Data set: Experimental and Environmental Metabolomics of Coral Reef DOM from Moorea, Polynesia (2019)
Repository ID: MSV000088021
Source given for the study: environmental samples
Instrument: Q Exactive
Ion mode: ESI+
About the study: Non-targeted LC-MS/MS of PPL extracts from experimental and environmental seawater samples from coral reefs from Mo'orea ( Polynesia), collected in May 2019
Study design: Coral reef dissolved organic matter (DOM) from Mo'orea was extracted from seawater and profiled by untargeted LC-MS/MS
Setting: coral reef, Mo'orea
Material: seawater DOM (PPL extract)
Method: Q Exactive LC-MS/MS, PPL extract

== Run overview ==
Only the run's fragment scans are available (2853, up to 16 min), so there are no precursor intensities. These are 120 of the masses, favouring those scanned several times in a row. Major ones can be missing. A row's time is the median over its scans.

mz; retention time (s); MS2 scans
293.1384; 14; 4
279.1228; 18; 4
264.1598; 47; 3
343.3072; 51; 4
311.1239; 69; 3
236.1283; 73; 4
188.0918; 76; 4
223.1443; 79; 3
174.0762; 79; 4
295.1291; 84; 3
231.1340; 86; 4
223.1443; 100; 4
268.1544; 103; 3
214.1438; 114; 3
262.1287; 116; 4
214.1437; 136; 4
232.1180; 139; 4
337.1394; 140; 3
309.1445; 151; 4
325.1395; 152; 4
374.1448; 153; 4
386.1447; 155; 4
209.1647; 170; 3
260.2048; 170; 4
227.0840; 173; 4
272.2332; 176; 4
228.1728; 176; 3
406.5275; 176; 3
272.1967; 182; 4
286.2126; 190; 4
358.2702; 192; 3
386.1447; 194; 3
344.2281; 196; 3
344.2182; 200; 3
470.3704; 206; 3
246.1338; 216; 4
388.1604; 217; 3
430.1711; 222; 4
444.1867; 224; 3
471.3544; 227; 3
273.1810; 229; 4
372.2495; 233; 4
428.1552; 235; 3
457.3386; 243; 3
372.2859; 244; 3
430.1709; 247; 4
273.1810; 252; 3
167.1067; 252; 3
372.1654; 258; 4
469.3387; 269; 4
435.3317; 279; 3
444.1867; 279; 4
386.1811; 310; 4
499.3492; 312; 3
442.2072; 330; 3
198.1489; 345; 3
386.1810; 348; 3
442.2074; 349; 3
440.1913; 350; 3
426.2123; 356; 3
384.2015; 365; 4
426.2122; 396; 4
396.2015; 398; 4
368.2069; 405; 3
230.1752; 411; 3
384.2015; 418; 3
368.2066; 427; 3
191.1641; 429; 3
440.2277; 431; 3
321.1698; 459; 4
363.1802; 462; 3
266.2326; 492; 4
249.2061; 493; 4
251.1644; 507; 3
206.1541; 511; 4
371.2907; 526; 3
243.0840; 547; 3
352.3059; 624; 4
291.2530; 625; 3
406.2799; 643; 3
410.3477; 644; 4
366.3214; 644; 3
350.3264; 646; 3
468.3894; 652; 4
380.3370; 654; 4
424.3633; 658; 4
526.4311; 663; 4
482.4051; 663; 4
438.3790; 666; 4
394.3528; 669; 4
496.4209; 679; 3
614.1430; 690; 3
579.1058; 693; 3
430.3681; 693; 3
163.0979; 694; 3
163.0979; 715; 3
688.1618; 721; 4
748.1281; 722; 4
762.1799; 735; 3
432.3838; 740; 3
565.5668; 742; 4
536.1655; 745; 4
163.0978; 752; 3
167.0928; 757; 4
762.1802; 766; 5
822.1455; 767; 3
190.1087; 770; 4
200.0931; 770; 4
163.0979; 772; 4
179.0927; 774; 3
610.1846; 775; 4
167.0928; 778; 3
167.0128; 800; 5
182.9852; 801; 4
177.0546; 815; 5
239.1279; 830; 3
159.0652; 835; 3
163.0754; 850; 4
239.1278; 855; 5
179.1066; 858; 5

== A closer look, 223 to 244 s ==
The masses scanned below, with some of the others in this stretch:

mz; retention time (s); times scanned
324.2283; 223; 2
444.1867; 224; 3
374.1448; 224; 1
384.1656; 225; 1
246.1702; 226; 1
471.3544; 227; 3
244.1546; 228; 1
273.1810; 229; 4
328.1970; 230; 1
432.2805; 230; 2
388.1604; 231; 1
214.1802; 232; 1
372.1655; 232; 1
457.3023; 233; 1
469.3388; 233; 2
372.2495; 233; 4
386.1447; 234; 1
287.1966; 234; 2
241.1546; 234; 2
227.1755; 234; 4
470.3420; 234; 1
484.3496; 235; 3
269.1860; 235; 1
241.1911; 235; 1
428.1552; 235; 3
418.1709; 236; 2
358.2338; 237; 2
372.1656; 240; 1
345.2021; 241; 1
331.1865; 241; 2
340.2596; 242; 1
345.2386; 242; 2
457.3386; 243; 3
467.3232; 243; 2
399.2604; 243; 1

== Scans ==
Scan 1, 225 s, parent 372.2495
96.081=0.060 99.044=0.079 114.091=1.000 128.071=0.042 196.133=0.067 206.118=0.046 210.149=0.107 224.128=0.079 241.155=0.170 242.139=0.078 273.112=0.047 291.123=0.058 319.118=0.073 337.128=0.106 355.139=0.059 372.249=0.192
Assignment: Likely formula C18H33N3O5 ([M+H]+, ion C18H34N3O5+). Estimated probability 0.95.
Peak formulas, by exact mass: 96.081 C6H10N+; 99.044 C5H7O2+; 114.091 C6H12NO+; 128.071 C6H10NO2+; 196.133 C11H18NO2+; 210.149 C12H20NO2+; 224.128 C12H18NO3+; 241.155 C12H21N2O3+; 242.139 C12H20NO4+; 372.249 precursor

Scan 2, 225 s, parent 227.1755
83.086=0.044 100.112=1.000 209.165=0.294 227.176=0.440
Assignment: Ion formula C12H23N2O2+; adduct and structure open. Estimated probability 1.00.
Peak formulas, by exact mass: 83.086 C6H11+; 100.112 C6H14N+; 209.165 C12H21N2O+ (loss of H2O); 227.176 precursor

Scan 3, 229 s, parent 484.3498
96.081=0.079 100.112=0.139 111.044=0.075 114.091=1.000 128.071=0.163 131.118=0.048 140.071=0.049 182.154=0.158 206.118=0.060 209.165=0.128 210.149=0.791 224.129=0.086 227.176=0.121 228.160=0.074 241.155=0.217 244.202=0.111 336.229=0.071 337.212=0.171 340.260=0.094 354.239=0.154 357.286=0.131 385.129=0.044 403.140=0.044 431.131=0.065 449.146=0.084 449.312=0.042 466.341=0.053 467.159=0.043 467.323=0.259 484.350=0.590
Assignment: Likely formula C24H45N5O5 ([M+H]+, ion C24H46N5O5+). Estimated probability 0.98.
Peak formulas, by exact mass: 96.081 C6H10N+; 100.112 C6H14N+; 111.044 C6H7O2+; 114.091 C6H12NO+; 128.071 C6H10NO2+; 131.118 C6H15N2O+; 140.071 C7H10NO2+; 182.154 C11H20NO+; 206.118 C12H16NO2+; 209.165 C12H21N2O+; 210.149 C12H20NO2+; 224.129 C12H18NO3+; 227.176 C12H23N2O2+; 228.160 C12H22NO3+; 241.155 C12H21N2O3+; 244.202 C12H26N3O2+; 336.229 C18H30N3O3+; 337.212 C18H29N2O4+; 340.260 C18H34N3O3+; 354.239 C18H32N3O4+; 357.286 C18H37N4O3+; 449.312 C24H41N4O4+ (loss of H2O + NH3); 467.323 C24H43N4O5+ (loss of NH3); 484.350 precursor

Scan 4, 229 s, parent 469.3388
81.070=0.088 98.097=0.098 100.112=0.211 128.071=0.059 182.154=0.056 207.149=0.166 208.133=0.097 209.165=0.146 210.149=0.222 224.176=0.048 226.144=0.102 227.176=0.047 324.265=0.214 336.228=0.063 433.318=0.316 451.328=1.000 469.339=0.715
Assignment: Likely formula C24H44N4O5 ([M+H]+, ion C24H45N4O5+). Estimated probability 0.95. Class: Lactams.
Peak formulas, by exact mass: 81.070 C6H9+; 98.097 C6H12N+; 100.112 C6H14N+; 128.071 C6H10NO2+; 182.154 C11H20NO+; 207.149 C12H19N2O+; 208.133 C12H18NO2+; 209.165 C12H21N2O+; 210.149 C12H20NO2+; 224.176 C12H22N3O+; 226.144 C12H20NO3+; 227.176 C12H23N2O2+; 324.265 C18H34N3O2+; 336.228 C18H30N3O3+; 433.318 C24H41N4O3+ (loss of 2 H2O); 451.328 C24H43N4O4+ (loss of H2O); 469.339 precursor

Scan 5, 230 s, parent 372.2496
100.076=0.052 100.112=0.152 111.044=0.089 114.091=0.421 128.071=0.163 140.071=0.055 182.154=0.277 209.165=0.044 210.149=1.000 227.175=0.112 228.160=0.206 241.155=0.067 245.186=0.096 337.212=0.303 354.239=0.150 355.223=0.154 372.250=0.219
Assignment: Likely formula C18H33N3O5 ([M+H]+, ion C18H34N3O5+). Estimated probability 0.81.
Peak formulas, by exact mass: 100.076 C5H10NO+; 100.112 C6H14N+; 111.044 C6H7O2+; 114.091 C6H12NO+; 128.071 C6H10NO2+; 140.071 C7H10NO2+; 182.154 C11H20NO+; 209.165 C12H21N2O+; 210.149 C12H20NO2+; 227.175 C12H23N2O2+; 228.160 C12H22NO3+; 241.155 C12H21N2O3+; 245.186 C12H25N2O3+; 337.212 C18H29N2O4+ (loss of H2O + NH3); 354.239 C18H32N3O4+ (loss of H2O); 355.223 C18H31N2O5+ (loss of NH3); 372.250 precursor

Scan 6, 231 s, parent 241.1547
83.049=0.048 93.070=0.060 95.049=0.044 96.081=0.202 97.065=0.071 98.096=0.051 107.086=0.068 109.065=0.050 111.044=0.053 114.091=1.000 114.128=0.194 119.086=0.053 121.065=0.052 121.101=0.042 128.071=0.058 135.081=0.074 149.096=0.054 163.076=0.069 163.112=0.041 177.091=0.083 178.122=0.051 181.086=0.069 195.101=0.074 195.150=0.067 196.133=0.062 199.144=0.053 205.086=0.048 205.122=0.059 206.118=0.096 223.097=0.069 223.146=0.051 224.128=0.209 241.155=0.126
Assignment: Ion formula C12H21N2O3+; adduct and structure open. Estimated probability 0.99.
Peak formulas, by exact mass: 83.049 C5H7O+; 93.070 C7H9+; 95.049 C6H7O+; 96.081 C6H10N+; 97.065 C6H9O+; 98.096 C6H12N+; 107.086 C8H11+; 109.065 C7H9O+; 111.044 C6H7O2+; 114.091 C6H12NO+; 114.128 C7H16N+; 119.086 C9H11+; 121.065 C8H9O+; 121.101 C9H13+; 128.071 C6H10NO2+; 135.081 C9H11O+; 149.096 C10H13O+ (loss of C2H8N2O2); 163.076 C10H11O2+; 163.112 C11H15O+ (loss of CH6N2O2); 177.091 C11H13O2+; 178.122 C11H16NO+ (loss of CH5NO2); 181.086 C10H13O3+ (loss of C2H8N2); 195.101 C11H15O3+ (loss of CH6N2); 195.150 C11H19N2O+ (loss of CH2O2); 196.133 C11H18NO2+ (loss of CH3NO); 199.144 C10H19N2O2+ (loss of C2H2O); 206.118 C12H16NO2+ (loss of H2O + NH3); 224.128 C12H18NO3+ (loss of NH3); 241.155 precursor

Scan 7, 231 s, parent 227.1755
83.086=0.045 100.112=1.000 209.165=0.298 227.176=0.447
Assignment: Ion formula C12H23N2O2+; adduct and structure open. Estimated probability 1.00.
Peak formulas, by exact mass: 83.086 C6H11+; 100.112 C6H14N+; 209.165 C12H21N2O+ (loss of H2O); 227.176 precursor

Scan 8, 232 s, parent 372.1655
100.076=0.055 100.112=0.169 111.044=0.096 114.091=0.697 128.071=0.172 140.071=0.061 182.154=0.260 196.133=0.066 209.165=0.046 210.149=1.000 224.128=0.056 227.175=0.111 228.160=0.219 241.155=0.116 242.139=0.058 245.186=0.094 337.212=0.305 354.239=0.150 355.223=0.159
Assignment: Ion formula C17H26NO8+; adduct and structure open. Estimated probability 0.91.
Peak formulas, by exact mass: 111.044 C6H7O2+; 182.154 C11H20NO+; 196.133 C11H18NO2+; 210.149 C12H20NO2+; 224.128 C12H18NO3+; 228.160 C12H22NO3+; 242.139 C12H20NO4+

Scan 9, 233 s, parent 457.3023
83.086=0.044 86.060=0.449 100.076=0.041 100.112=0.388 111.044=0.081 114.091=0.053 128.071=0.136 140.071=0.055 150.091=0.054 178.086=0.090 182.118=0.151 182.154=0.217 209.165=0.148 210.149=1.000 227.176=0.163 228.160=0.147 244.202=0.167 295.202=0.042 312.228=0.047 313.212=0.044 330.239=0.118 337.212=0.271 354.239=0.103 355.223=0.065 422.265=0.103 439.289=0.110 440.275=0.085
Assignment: Likely formula C22H40N4O6 ([M+H]+, ion C22H41N4O6+). Estimated probability 0.98.
Peak formulas, by exact mass: 83.086 C6H11+; 86.060 C4H8NO+; 100.076 C5H10NO+; 100.112 C6H14N+; 111.044 C6H7O2+; 114.091 C6H12NO+; 128.071 C6H10NO2+; 140.071 C7H10NO2+; 150.091 C9H12NO+; 178.086 C10H12NO2+; 182.118 C10H16NO2+; 182.154 C11H20NO+; 209.165 C12H21N2O+; 210.149 C12H20NO2+; 227.176 C12H23N2O2+; 228.160 C12H22NO3+; 244.202 C12H26N3O2+; 295.202 C16H27N2O3+; 312.228 C16H30N3O3+; 313.212 C16H29N2O4+; 330.239 C16H32N3O4+; 337.212 C18H29N2O4+; 354.239 C18H32N3O4+; 355.223 C18H31N2O5+; 422.265 C22H36N3O5+ (loss of H2O + NH3); 440.275 C22H38N3O6+ (loss of NH3)
Candidates for C22H40N4O6 [M+H]+, with the chance of each: 0.16 NC(=O)CCCCC(=O)NCCCCCCNC(=O)CCCCC(=O)NCCCC(=O)O (in silico); 0.84 something else

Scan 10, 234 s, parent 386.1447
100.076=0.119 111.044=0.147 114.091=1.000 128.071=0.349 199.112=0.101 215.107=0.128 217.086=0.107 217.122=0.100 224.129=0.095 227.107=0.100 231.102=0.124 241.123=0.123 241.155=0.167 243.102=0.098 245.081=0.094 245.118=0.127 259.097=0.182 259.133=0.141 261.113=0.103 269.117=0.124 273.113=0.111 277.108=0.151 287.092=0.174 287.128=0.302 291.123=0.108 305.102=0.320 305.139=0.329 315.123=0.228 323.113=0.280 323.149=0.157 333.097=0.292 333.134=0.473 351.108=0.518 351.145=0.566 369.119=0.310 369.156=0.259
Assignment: Ion formula C17H24NO9+; adduct and structure open. Estimated probability 1.00.
Peak formulas, by exact mass: 111.044 C6H7O2+; 199.112 C14H15O+; 215.107 C14H15O2+; 217.086 C13H13O3+; 217.122 C14H17O2+; 224.129 C12H18NO3+; 227.107 C15H15O2+; 231.102 C14H15O3+; 241.123 C16H17O2+; 243.102 C15H15O3+; 245.081 C14H13O4+; 245.118 C15H17O3+; 259.097 C15H15O4+; 259.133 C16H19O3+; 261.113 C15H17O4+; 273.113 C16H17O4+; 277.108 C15H17O5+; 287.092 C16H15O5+; 291.123 C16H19O5+ (loss of CH5NO4); 305.102 C16H17O6+; 323.113 C16H19O7+ (loss of CH5NO2); 333.097 C17H17O7+ (loss of 2 H2O + NH3); 351.108 C17H19O8+ (loss of H2O + NH3); 369.119 C17H21O9+ (loss of NH3)

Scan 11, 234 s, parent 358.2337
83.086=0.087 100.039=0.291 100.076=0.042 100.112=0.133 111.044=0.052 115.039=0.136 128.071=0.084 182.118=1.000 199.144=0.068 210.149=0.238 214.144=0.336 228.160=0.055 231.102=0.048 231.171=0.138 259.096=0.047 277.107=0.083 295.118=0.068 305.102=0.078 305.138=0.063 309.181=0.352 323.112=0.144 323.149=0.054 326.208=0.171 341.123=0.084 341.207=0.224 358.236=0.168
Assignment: Likely formula C17H31N3O5 ([M+H]+, ion C17H32N3O5+). Estimated probability 0.92.
Peak formulas, by exact mass: 83.086 C6H11+; 100.039 C4H6NO2+; 100.076 C5H10NO+; 100.112 C6H14N+; 111.044 C6H7O2+; 115.039 C5H7O3+; 128.071 C6H10NO2+; 182.118 C10H16NO2+; 199.144 C10H19N2O2+; 210.149 C12H20NO2+; 214.144 C11H20NO3+; 228.160 C12H22NO3+; 231.171 C11H23N2O3+; 309.181 C16H25N2O4+; 326.208 C16H28N3O4+ (loss of CH4O); 341.207 C17H29N2O5+ (loss of NH3); 358.236 precursor

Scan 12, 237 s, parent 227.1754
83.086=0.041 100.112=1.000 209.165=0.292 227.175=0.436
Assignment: Ion formula C12H23N2O2+; adduct and structure open. Estimated probability 1.00.
Peak formulas, by exact mass: 83.086 C6H11+; 100.112 C6H14N+; 209.165 C12H21N2O+ (loss of H2O); 227.175 precursor

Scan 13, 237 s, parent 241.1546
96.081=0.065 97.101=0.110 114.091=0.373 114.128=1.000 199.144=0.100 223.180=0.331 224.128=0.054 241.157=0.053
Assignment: Ion formula C12H21N2O3+; adduct and structure open. Estimated probability 0.99.
Peak formulas, by exact mass: 96.081 C6H10N+; 97.101 C7H13+; 114.091 C6H12NO+; 114.128 C7H16N+; 199.144 C10H19N2O2+ (loss of C2H2O); 224.128 C12H18NO3+ (loss of NH3); 241.157 precursor

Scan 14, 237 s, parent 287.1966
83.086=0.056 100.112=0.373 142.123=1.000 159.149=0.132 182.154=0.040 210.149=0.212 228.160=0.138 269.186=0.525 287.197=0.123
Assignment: Likely formula C14H26N2O4 ([M+H]+, ion C14H27N2O4+). Estimated probability 0.96. Class: Fatty Acyls.
Peak formulas, by exact mass: 83.086 C6H11+; 100.112 C6H14N+; 142.123 C8H16NO+; 159.149 C8H19N2O+; 182.154 C11H20NO+; 210.149 C12H20NO2+ (loss of C2H7NO2); 228.160 C12H22NO3+ (loss of C2H5NO); 269.186 C14H25N2O3+ (loss of H2O); 287.197 precursor
Candidates for C14H26N2O4 [M+H]+, with the chance of each: 0.17 CC(=O)NCCCCCCNC(=O)CCCCC(=O)O (in silico); 0.83 something else

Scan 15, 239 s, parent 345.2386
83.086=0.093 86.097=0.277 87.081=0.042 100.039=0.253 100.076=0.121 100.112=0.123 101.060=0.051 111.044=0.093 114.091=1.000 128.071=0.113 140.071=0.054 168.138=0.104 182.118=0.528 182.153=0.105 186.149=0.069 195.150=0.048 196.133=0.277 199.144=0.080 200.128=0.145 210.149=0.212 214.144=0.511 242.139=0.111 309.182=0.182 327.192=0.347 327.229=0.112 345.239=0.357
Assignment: Likely formula C17H32N2O5 ([M+H]+, ion C17H33N2O5+). Estimated probability 0.84.
Peak formulas, by exact mass: 83.086 C6H11+; 86.097 C5H12N+; 87.081 C5H11O+; 100.039 C4H6NO2+; 100.076 C5H10NO+; 100.112 C6H14N+; 101.060 C5H9O2+; 111.044 C6H7O2+; 114.091 C6H12NO+; 128.071 C6H10NO2+; 140.071 C7H10NO2+; 168.138 C10H18NO+; 182.118 C10H16NO2+; 182.153 C11H20NO+; 186.149 C10H20NO2+; 195.150 C11H19N2O+; 196.133 C11H18NO2+; 199.144 C10H19N2O2+; 200.128 C10H18NO3+; 210.149 C12H20NO2+; 214.144 C11H20NO3+; 242.139 C12H20NO4+; 327.229 C17H31N2O4+ (loss of H2O); 345.239 precursor

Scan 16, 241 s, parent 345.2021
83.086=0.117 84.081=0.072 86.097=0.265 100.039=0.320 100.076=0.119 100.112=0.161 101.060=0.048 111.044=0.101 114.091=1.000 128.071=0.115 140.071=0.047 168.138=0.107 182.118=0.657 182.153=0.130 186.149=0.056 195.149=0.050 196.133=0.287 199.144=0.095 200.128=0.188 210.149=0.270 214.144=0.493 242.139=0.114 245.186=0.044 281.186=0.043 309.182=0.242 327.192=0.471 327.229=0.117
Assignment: Likely formula C16H28N2O6 ([M+H]+, ion C16H29N2O6+). Estimated probability 0.99.
Peak formulas, by exact mass: 83.086 C6H11+; 84.081 C5H10N+; 86.097 C5H12N+; 100.039 C4H6NO2+; 100.076 C5H10NO+; 100.112 C6H14N+; 101.060 C5H9O2+; 111.044 C6H7O2+; 114.091 C6H12NO+; 128.071 C6H10NO2+; 140.071 C7H10NO2+; 168.138 C10H18NO+; 182.118 C10H16NO2+; 182.153 C11H20NO+; 186.149 C10H20NO2+; 195.149 C11H19N2O+; 196.133 C11H18NO2+; 199.144 C10H19N2O2+; 200.128 C10H18NO3+; 210.149 C12H20NO2+; 214.144 C11H20NO3+; 242.139 C12H20NO4+; 245.186 C12H25N2O3+; 281.186 C15H25N2O3+ (loss of CH2O2 + H2O); 309.182 C16H25N2O4+ (loss of 2 H2O); 327.192 C16H27N2O5+ (loss of H2O)

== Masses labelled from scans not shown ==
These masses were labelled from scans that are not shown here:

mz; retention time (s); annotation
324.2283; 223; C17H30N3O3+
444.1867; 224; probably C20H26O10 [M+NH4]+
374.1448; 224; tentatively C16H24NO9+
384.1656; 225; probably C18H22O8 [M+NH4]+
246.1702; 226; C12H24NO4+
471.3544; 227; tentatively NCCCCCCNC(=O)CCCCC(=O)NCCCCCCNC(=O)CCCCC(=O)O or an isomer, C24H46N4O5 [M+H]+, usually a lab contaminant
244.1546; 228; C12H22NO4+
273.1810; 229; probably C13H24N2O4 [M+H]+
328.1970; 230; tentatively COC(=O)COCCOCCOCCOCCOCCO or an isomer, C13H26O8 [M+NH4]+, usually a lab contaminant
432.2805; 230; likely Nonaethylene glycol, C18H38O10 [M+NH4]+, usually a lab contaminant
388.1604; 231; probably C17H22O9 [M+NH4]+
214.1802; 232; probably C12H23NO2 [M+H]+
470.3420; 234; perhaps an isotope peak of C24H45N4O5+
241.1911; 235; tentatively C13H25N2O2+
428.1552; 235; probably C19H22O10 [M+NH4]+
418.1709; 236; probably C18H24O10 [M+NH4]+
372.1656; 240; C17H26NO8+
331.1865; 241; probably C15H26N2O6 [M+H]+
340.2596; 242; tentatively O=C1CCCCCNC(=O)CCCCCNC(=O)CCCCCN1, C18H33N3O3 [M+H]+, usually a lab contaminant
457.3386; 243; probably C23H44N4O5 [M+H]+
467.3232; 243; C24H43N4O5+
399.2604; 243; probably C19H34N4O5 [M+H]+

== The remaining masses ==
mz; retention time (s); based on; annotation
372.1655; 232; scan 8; C17H26NO8+
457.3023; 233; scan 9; probably C22H40N4O6 [M+H]+
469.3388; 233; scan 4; probably C24H44N4O5 [M+H]+
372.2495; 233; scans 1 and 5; probably C18H33N3O5 [M+H]+
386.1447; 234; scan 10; C17H24NO9+
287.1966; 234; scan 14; probably C14H26N2O4 [M+H]+
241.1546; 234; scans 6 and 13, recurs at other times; C12H21N2O3+ (perhaps background, or a peak's tail)
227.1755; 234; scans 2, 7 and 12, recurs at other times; C12H23N2O2+ (perhaps background, or a peak's tail)
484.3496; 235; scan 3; probably C24H45N5O5 [M+H]+
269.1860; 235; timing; probably [M+H-H2O]+ of the molecule that gives 287.1966 (C14H26N2O4)
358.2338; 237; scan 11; probably C17H31N3O5 [M+H]+
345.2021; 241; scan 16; probably C16H28N2O6 [M+H]+
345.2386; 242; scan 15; probably C17H32N2O5 [M+H]+

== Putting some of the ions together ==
- At 234 s, 2 masses probably come from one molecule, C14H26N2O4: 287.1966 [M+H]+ and 269.1860 [M+H-H2O]+.